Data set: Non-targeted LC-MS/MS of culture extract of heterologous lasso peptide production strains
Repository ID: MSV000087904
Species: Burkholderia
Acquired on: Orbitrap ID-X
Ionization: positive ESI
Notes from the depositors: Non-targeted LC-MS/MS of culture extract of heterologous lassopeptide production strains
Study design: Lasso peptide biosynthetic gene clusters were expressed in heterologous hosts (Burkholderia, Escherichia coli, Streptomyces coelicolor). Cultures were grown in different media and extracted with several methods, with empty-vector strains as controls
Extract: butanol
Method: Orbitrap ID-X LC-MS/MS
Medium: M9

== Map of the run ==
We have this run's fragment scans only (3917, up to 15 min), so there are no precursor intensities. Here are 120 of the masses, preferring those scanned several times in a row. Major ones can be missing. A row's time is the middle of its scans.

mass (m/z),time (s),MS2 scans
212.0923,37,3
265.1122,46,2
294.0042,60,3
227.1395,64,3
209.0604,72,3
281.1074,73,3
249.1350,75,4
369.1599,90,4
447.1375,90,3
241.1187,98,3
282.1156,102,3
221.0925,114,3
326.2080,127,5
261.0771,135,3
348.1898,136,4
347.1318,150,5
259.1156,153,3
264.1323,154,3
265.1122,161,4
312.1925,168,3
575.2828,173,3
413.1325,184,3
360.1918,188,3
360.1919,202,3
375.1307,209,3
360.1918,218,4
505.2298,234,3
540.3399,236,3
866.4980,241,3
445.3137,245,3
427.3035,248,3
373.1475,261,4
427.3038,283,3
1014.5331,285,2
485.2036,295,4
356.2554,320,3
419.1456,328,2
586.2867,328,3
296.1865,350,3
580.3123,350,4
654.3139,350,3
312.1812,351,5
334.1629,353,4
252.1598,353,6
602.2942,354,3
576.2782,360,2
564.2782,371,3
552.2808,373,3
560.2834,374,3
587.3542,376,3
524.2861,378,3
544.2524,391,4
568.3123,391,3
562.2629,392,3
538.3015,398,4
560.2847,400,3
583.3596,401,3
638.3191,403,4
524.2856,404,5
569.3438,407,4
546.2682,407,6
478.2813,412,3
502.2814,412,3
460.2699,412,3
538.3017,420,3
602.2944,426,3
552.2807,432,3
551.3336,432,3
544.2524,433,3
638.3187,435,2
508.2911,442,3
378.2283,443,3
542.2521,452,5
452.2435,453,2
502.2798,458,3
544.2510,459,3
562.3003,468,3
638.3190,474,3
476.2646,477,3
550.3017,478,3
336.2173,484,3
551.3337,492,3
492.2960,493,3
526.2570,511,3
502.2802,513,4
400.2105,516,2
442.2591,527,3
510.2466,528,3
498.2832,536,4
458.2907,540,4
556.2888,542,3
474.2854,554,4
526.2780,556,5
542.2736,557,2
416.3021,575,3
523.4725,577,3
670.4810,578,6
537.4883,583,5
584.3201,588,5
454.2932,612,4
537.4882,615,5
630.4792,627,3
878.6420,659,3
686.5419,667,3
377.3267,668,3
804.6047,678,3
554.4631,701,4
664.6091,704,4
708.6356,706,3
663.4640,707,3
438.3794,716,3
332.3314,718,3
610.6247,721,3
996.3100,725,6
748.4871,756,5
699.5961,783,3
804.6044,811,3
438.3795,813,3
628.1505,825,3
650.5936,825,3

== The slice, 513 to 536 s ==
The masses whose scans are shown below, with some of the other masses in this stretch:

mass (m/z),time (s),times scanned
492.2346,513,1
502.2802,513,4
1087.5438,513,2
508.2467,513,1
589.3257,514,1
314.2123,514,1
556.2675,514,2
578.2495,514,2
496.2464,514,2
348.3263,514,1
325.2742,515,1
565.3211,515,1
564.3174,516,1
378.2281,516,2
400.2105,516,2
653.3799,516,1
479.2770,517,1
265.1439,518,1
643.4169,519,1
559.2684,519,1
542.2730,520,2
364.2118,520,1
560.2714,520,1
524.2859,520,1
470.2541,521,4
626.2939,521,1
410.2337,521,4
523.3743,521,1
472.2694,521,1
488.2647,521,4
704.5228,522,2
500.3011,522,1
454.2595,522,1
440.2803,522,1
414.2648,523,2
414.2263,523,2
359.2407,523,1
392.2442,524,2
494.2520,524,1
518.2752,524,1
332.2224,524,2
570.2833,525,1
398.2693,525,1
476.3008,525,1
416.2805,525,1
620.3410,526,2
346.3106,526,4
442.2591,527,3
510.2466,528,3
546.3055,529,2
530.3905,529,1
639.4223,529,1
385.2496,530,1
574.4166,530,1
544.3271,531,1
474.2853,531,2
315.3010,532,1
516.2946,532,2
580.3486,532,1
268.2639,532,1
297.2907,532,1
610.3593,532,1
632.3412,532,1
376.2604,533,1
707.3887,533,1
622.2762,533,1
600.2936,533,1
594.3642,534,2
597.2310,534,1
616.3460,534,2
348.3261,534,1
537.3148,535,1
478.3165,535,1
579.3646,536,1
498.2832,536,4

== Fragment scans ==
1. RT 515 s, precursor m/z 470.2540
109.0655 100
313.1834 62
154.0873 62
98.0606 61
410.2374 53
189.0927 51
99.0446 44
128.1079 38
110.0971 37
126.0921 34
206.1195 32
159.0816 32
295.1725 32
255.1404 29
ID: Ion formula C27H36NO6+; adduct and structure open. This scan alone may not settle the call.

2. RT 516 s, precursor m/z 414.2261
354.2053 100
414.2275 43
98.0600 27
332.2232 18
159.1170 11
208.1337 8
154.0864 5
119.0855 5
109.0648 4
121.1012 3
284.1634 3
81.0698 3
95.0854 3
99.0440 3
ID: Peaks explained: 332.2232 C20H30NO3+, 208.1337 C12H18NO2+, 159.1170 C12H15+, 98.0600 C5H8NO+. Likely formula C22H33NO5 ([M+Na]+, ion C22H33NNaO5+). Confidence 0.98.

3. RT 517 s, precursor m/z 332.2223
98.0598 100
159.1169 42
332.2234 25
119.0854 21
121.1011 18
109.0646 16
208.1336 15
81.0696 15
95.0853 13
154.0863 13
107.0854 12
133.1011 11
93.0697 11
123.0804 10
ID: Fragment formulas: 159.1169 C12H15+, 121.1011 C9H13+, 119.0854 C9H11+, 98.0598 C5H8NO+. Ion formula C20H30NO3+; adduct and structure open. Possibly formed in the source. Confidence 1.00.

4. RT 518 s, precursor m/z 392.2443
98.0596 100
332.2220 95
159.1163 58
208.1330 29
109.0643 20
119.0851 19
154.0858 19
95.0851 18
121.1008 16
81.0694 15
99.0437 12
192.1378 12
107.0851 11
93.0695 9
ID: Elutes with scan 2, and together they fit one molecule, C22H33NO5, as [M+Na]+ there and [M+H]+ here. That would make the ion C22H34NO5+.

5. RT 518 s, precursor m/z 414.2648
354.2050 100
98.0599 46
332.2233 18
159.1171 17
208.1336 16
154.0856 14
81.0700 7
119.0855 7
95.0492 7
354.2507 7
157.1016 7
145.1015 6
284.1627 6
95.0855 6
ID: Assigned ions: 354.2050 C22H28NO3+, 98.0599 C5H8NO+. Ion formula C25H36NO4+; adduct and structure open. Possibly formed in the source. Confidence 0.93.

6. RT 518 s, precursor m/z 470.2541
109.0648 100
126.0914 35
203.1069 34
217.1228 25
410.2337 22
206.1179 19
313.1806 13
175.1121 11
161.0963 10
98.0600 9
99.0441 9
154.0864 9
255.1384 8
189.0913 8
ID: Fragment formulas: 410.2337 C25H32NO4+, 217.1228 C14H17O2+, 206.1179 C12H16NO2+, 203.1069 C13H15O2+, 126.0914 C7H12NO+, 109.0648 C7H9O+. Ion formula C27H36NO6+; adduct and structure open. Confidence 0.98.

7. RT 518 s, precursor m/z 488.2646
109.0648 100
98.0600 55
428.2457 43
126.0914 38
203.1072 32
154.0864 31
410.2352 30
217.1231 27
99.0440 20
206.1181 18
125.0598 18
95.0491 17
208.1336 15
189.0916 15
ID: Assigned product ions: 109.0648 C7H9O+, 98.0600 C5H8NO+. Ion formula C27H38NO7+; adduct and structure open. Confidence 0.99.

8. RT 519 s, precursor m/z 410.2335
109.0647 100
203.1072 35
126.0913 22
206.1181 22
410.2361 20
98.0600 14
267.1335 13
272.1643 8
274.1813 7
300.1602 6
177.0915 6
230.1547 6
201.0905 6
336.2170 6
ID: Assigned ions: 206.1181 C12H16NO2+, 203.1072 C13H15O2+, 126.0913 C7H12NO+, 109.0647 C7H9O+. Tentative composition C25H32NO4+. Confidence 0.72.

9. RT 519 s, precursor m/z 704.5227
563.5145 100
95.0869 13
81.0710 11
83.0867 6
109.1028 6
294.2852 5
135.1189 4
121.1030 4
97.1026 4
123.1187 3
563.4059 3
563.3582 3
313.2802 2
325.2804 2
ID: Ion formula C38H75NO8P+; adduct and structure open. Confidence 0.91. Class: Glycerophospholipids.

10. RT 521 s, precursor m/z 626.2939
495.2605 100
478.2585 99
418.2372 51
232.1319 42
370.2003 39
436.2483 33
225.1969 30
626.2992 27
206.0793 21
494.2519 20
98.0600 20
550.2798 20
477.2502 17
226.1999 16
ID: Losses from the precursor: C5H8O4 to 494.2519. Fragments with one fitting formula: 98.0600 C5H8NO+.

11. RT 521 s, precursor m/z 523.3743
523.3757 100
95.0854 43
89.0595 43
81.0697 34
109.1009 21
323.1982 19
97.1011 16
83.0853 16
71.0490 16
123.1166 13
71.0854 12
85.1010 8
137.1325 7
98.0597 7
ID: Tentative formulas, best first: C29H51N2O6+ 0.42. Fragments with one fitting formula: 109.1009 C8H13+, 97.1011 C7H13+, 95.0854 C7H11+, 89.0595 C4H9O2+, 81.0697 C6H9+.

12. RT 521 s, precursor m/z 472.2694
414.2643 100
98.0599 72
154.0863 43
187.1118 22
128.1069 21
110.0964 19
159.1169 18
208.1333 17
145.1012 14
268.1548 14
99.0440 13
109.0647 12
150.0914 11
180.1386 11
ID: Assigned product ions: 414.2643 C25H36NO4+, 187.1118 C13H15O+, 154.0863 C8H12NO2+, 98.0599 C5H8NO+. Tentatively C=C1CC2(CO2)C(O)C(C=CC(C)=CCC2OC(C)C(NC(=O)C=CC(C)OC(C)=O)CC2C)O1 or a related isomer (C27H39NO7, [M+H-H2O]+). Confidence 0.50.

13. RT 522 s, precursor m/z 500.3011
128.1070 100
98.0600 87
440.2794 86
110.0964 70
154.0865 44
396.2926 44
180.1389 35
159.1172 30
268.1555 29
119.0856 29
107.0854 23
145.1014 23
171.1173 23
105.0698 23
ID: Fragments: 128.1070 C7H14NO+, 98.0600 C5H8NO+. Tentative composition C29H42NO6+. Confidence 0.79.

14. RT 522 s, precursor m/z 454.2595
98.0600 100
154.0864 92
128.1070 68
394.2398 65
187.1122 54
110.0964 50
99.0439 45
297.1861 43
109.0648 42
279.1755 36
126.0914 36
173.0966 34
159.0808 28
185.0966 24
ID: Assigned ions: 154.0864 C8H12NO2+, 98.0600 C5H8NO+. Tentatively C=C1CC2(CO2)C(O)C(C=CC(C)=CCC2OC(C)C(NC(=O)C=CC(C)OC(C)=O)CC2C)O1 or a related isomer (C27H39NO7, [M+H-2H2O]+). Confidence 0.50.
Chance of each structure for C27H39NO7 [M+H-2H2O]+:
C=C1CC2(CO2)C(O)C(C=CC(C)=CCC2OC(C)C(NC(=O)C=CC(C)OC(C)=O)CC2C)O1, p=0.32
not listed, p=0.68

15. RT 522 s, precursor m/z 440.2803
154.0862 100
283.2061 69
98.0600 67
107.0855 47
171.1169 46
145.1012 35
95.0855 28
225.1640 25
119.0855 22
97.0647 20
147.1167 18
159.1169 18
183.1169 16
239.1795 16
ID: Fragments: 283.2061 C20H27O+, 154.0862 C8H12NO2+, 107.0855 C8H11+, 98.0600 C5H8NO+. Ion formula C27H38NO4+; adduct and structure open. Confidence 0.96.

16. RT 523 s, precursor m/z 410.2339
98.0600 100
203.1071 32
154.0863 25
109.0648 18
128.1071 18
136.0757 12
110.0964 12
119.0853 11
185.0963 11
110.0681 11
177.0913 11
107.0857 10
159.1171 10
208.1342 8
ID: Tentative composition C25H32NO4+. This scan alone may not settle the call. Confidence 0.70.

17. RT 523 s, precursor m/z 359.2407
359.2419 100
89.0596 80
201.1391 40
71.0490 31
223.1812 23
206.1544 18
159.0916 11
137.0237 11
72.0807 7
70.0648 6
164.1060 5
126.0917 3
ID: Ion formula C17H36NaO6+; adduct and structure open. Another ion of the same compound would help confirm this. Confidence 0.91.

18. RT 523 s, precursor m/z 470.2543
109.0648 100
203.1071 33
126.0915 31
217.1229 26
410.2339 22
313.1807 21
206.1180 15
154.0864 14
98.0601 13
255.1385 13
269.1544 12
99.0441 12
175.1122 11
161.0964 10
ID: Peaks explained: 203.1071 C13H15O2+, 109.0648 C7H9O+. Ion formula C27H36NO6+; adduct and structure open. Confidence 0.98.

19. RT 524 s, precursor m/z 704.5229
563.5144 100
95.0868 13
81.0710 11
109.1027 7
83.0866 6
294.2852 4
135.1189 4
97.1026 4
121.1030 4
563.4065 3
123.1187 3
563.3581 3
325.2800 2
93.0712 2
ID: Ion formula C38H75NO8P+; adduct and structure open. Confidence 0.91. Class: Glycerophospholipids.

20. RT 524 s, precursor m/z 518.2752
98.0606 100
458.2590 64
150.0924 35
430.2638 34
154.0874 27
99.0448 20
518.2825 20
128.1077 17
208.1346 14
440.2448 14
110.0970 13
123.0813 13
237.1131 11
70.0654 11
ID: Fragment formulas: 128.1077 C7H14NO+, 99.0448 C5H7O2+, 98.0606 C5H8NO+. Ion formula C28H40NO8+; adduct and structure open. Confidence 0.97.
Chance of each structure for C28H41NO9 [M+H-H2O]+:
Thailanstatin A, CC(=O)OC(C)C=CC(=O)NC1CC(C)C(CC=C(C)C=CC2OC(CC(=O)O)CC3(CO3)C2O)OC1C, p=0.29
not listed, p=0.71

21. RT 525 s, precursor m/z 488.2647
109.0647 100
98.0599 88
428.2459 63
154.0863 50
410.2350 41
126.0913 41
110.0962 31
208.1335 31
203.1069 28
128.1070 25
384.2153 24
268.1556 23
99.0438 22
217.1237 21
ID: Assigned product ions: 208.1335 C12H18NO2+, 154.0863 C8H12NO2+, 126.0913 C7H12NO+, 110.0962 C7H12N+, 109.0647 C7H9O+, 98.0599 C5H8NO+. Ion formula C27H38NO7+; adduct and structure open. Confidence 1.00.
Chance of each structure:
CC(=O)OC(C)C=CC(=O)NC1CC(C)C(CC=C(C)C=CC2OC(C)(O)C(O)C3(CO3)C2O)OC1C as [M+H-2H2O]+, p=0.06
CC(=O)OC(C)C=CC(=O)NC1CC(C)C(CC=C(C)C=CC2OC(C)(O)CC3(CO3)C2=O)OC1C as [M+H-H2O]+ (in silico), p=0.05
not listed, p=0.89

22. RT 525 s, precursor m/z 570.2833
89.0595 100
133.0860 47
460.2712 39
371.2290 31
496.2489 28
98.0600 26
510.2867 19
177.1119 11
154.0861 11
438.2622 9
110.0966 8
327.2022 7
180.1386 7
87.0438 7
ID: Fragments with one fitting formula: 154.0861 C8H12NO2+, 133.0860 C6H13O3+, 110.0966 C7H12N+, 98.0600 C5H8NO+, 89.0595 C4H9O2+.

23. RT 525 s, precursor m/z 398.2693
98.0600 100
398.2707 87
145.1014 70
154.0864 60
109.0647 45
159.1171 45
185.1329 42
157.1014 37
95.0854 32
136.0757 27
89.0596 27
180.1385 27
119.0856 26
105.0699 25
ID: Fragment formulas: 154.0864 C8H12NO2+, 145.1014 C11H13+, 109.0647 C7H9O+, 98.0600 C5H8NO+. Tentative composition C25H36NO3+. Confidence 0.59.

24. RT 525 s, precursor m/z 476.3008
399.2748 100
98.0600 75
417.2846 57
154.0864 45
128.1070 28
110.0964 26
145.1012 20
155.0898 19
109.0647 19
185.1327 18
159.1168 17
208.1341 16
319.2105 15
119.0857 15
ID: Assigned product ions: 399.2748 C22H39O6+, 98.0600 C5H8NO+. Tentative composition C27H42NO6+. Confidence 0.87.

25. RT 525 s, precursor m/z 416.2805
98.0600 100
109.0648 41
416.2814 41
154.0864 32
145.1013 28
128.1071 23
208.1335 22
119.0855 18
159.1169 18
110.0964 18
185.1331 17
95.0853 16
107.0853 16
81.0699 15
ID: Assigned product ions: 109.0648 C7H9O+, 98.0600 C5H8NO+. Ion formula C25H38NO4+; adduct and structure open. Confidence 1.00.

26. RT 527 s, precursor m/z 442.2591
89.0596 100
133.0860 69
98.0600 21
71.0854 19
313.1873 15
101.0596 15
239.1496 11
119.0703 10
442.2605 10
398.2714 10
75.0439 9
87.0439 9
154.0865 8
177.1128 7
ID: Tentative composition C19H41NO8P+. This scan alone may not settle the call. Confidence 0.57.

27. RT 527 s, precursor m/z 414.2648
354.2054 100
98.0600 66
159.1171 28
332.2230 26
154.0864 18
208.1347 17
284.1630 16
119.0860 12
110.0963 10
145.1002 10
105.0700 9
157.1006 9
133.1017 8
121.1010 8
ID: Assigned product ions: 354.2054 C22H28NO3+, 159.1171 C12H15+, 98.0600 C5H8NO+. Ion formula C25H36NO4+; adduct and structure open. Possibly formed in the source. Confidence 0.93.

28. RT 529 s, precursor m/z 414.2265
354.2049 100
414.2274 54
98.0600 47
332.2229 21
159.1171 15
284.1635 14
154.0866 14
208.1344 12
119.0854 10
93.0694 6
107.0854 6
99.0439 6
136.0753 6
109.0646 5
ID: Assigned product ions: 332.2229 C20H30NO3+, 284.1635 C18H22NO2+, 159.1171 C12H15+, 98.0600 C5H8NO+. Likely formula C22H33NO5 ([M+Na]+, ion C22H33NNaO5+). Confidence 0.98.

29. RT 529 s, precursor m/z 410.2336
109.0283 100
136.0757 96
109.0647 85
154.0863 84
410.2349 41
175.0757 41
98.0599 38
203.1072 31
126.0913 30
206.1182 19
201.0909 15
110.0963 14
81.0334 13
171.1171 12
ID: Tentative composition C25H32NO4+. Possibly formed in the source. Confidence 0.76.

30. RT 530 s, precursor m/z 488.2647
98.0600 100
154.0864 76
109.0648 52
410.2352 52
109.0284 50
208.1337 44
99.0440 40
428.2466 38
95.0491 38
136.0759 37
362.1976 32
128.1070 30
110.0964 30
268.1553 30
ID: Fragment formulas: 208.1337 C12H18NO2+, 154.0864 C8H12NO2+, 109.0648 C7H9O+, 109.0284 C6H5O2+, 99.0440 C5H7O2+, 98.0600 C5H8NO+. Ion formula C27H38NO7+; adduct and structure open. Confidence 1.00.
Chance of each structure:
CC(=O)OC(C)C=CC(=O)NC1CC(C)C(CC=C(C)C=CC2OC(C)(O)C(O)C3(CO3)C2O)OC1C as [M+H-2H2O]+, p=0.06
CC(=O)OC(C)C=CC(=O)NC1CC(C)C(CC=C(C)C=CC2OC(C)(O)CC3(CO3)C2=O)OC1C as [M+H-H2O]+ (in silico), p=0.05
not listed, p=0.89

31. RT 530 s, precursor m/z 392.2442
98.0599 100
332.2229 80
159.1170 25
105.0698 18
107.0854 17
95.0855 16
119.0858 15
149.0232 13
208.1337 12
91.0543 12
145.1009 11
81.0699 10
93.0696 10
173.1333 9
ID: This mass peaks at the same time as that of scan 2, and the two masses fit one molecule, C22H33NO5, as [M+Na]+ there and [M+H]+ here. That would make the ion C22H34NO5+.

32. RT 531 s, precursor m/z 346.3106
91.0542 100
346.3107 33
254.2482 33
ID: Peaks explained: 254.2482 C16H32NO+, 91.0542 C7H7+. Likely formula C23H40NO ([M]+, ion C23H40NO+). Confidence 0.89. Class: Benzene and substituted derivatives.
Chance of each structure for C23H40NO [M]+:
CC(=O)CCCCCCCCCCCC[N+](C)(C)Cc1ccccc1, p=0.06
CCCCCCCCCCCC(=O)CC[N+](C)(C)Cc1ccccc1 (in silico), p=0.04
CCCCCCCCC(=O)CCCCC[N+](C)(C)Cc1ccccc1 (in silico), p=0.03
not listed, p=0.87

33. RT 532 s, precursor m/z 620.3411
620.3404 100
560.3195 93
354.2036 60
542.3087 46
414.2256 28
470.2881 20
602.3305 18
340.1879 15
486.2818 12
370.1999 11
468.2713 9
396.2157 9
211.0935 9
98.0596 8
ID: Fragment formulas: 602.3305 C31H49NNaO9+, 486.2818 C26H41NNaO6+, 414.2256 C22H33NNaO5+, 370.1999 C20H29NNaO4+, 354.2036 C20H29NNaO3+, 340.1879 C19H27NNaO3+. Likely formula C31H51NO10 ([M+Na]+, ion C31H51NNaO10+). Confidence 0.97.

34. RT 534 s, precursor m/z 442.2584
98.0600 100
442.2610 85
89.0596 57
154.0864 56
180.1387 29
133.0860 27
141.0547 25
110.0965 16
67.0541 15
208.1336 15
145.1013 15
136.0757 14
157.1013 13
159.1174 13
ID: Assigned ions: 154.0864 C8H12NO2+, 98.0600 C5H8NO+. Ion formula C26H36NO5+; adduct and structure open. Confidence 0.98.

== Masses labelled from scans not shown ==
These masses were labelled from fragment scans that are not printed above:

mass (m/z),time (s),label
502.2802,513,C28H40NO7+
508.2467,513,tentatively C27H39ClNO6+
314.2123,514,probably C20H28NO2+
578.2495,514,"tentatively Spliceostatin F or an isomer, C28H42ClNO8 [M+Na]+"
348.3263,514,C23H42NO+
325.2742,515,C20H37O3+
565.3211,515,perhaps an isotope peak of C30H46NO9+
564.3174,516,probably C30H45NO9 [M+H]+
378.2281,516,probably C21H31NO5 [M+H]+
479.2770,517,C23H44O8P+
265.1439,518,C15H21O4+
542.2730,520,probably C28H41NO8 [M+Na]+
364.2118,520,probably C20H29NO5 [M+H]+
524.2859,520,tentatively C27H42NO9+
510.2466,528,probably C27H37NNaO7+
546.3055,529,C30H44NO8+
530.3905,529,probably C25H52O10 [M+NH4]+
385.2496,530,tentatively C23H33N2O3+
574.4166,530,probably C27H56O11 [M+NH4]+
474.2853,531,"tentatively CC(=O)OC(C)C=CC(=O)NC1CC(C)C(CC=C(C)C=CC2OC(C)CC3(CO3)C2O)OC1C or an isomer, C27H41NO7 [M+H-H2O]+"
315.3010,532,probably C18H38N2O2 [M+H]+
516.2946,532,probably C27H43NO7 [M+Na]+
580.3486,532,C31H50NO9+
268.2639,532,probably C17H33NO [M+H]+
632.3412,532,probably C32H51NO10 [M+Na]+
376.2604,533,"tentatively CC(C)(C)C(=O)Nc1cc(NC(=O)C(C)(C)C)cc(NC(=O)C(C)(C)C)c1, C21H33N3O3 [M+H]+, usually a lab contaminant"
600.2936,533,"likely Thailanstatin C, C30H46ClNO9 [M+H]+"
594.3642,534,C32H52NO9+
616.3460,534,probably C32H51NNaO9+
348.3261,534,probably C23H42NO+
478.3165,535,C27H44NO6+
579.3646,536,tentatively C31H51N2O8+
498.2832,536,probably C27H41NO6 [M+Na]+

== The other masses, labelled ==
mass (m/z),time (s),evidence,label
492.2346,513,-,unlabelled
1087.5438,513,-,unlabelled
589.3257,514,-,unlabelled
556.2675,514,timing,probably [M+H]+ of the molecule that gives 578.2495 (tentatively Spliceostatin F or an isomer)
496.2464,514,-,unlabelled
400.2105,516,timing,probably [M+Na]+ of the molecule that gives 378.2281 (C21H31NO5)
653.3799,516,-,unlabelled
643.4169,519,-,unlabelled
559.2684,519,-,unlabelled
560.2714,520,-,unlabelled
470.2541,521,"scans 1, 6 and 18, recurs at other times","probably C27H36NO6+ (perhaps background, or a peak's tail)"
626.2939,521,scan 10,unlabelled
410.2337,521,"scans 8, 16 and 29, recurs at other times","tentatively C25H32NO4+ (perhaps background, or a peak's tail)"
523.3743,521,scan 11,unlabelled
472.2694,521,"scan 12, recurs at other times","tentatively C=C1CC2(CO2)C(O)C(C=CC(C)=CCC2OC(C)C(NC(=O)C=CC(C)OC(C)=O)CC2C)O1 or an isomer, C27H39NO7 [M+H-H2O]+ (perhaps background, or a peak's tail)"
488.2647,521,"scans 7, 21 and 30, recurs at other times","C27H38NO7+ (perhaps background, or a peak's tail)"
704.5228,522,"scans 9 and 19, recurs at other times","C38H75NO8P+ (perhaps background, or a peak's tail)"
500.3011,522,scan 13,tentatively C29H42NO6+
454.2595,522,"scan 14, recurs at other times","tentatively C=C1CC2(CO2)C(O)C(C=CC(C)=CCC2OC(C)C(NC(=O)C=CC(C)OC(C)=O)CC2C)O1 or an isomer, C27H39NO7 [M+H-2H2O]+ (perhaps background, or a peak's tail)"
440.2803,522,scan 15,C27H38NO4+
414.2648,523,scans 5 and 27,C25H36NO4+
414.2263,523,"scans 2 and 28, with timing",probably [M+Na]+ of the molecule that gives 392.2442 (C22H33NO5)
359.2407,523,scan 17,probably C17H36NaO6+
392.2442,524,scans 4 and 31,probably C22H33NO5 [M+H]+
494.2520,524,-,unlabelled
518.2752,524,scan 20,C28H40NO8+
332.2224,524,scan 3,C20H30NO3+
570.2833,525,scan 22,unlabelled
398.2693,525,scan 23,tentatively C25H36NO3+
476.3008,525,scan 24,tentatively C27H42NO6+
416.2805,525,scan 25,C25H38NO4+
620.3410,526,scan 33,probably C31H51NO10 [M+Na]+
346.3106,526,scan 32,probably C23H40NO [M]+
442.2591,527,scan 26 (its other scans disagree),tentatively C19H41NO8P+
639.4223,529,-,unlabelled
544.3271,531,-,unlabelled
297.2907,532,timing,probably [M+H-H2O]+ of the molecule that gives 315.3010 (C18H38N2O2)
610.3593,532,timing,probably [M+H]+ of the molecule that gives 632.3412 (C32H51NO10)
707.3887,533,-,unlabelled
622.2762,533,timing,probably [M+Na]+ of the molecule that gives 600.2936 (likely Thailanstatin C)
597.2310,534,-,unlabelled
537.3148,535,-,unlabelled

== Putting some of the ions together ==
- At 514 s, 2 masses probably come from one molecule, tentatively Spliceostatin F or an isomer (C28H42ClNO8): 578.2495 [M+Na]+ and 556.2675 [M+H]+.
- At 516 s, 2 masses probably come from one molecule, C21H31NO5: 378.2281 [M+H]+ and 400.2105 [M+Na]+.
- At 524 s, 2 masses probably come from one molecule, C22H33NO5: 392.2442 [M+H]+ and 414.2263 [M+Na]+.
- At 532 s, 2 masses probably come from one molecule, C18H38N2O2: 315.3010 [M+H]+ and 297.2907 [M+H-H2O]+.
- At 532 s, 2 masses probably come from one molecule, C32H51NO10: 632.3412 [M+Na]+ and 610.3593 [M+H]+.
- At 533 s, 2 masses probably come from one molecule, likely Thailanstatin C (C30H46ClNO9): 600.2936 [M+H]+ and 622.2762 [M+Na]+.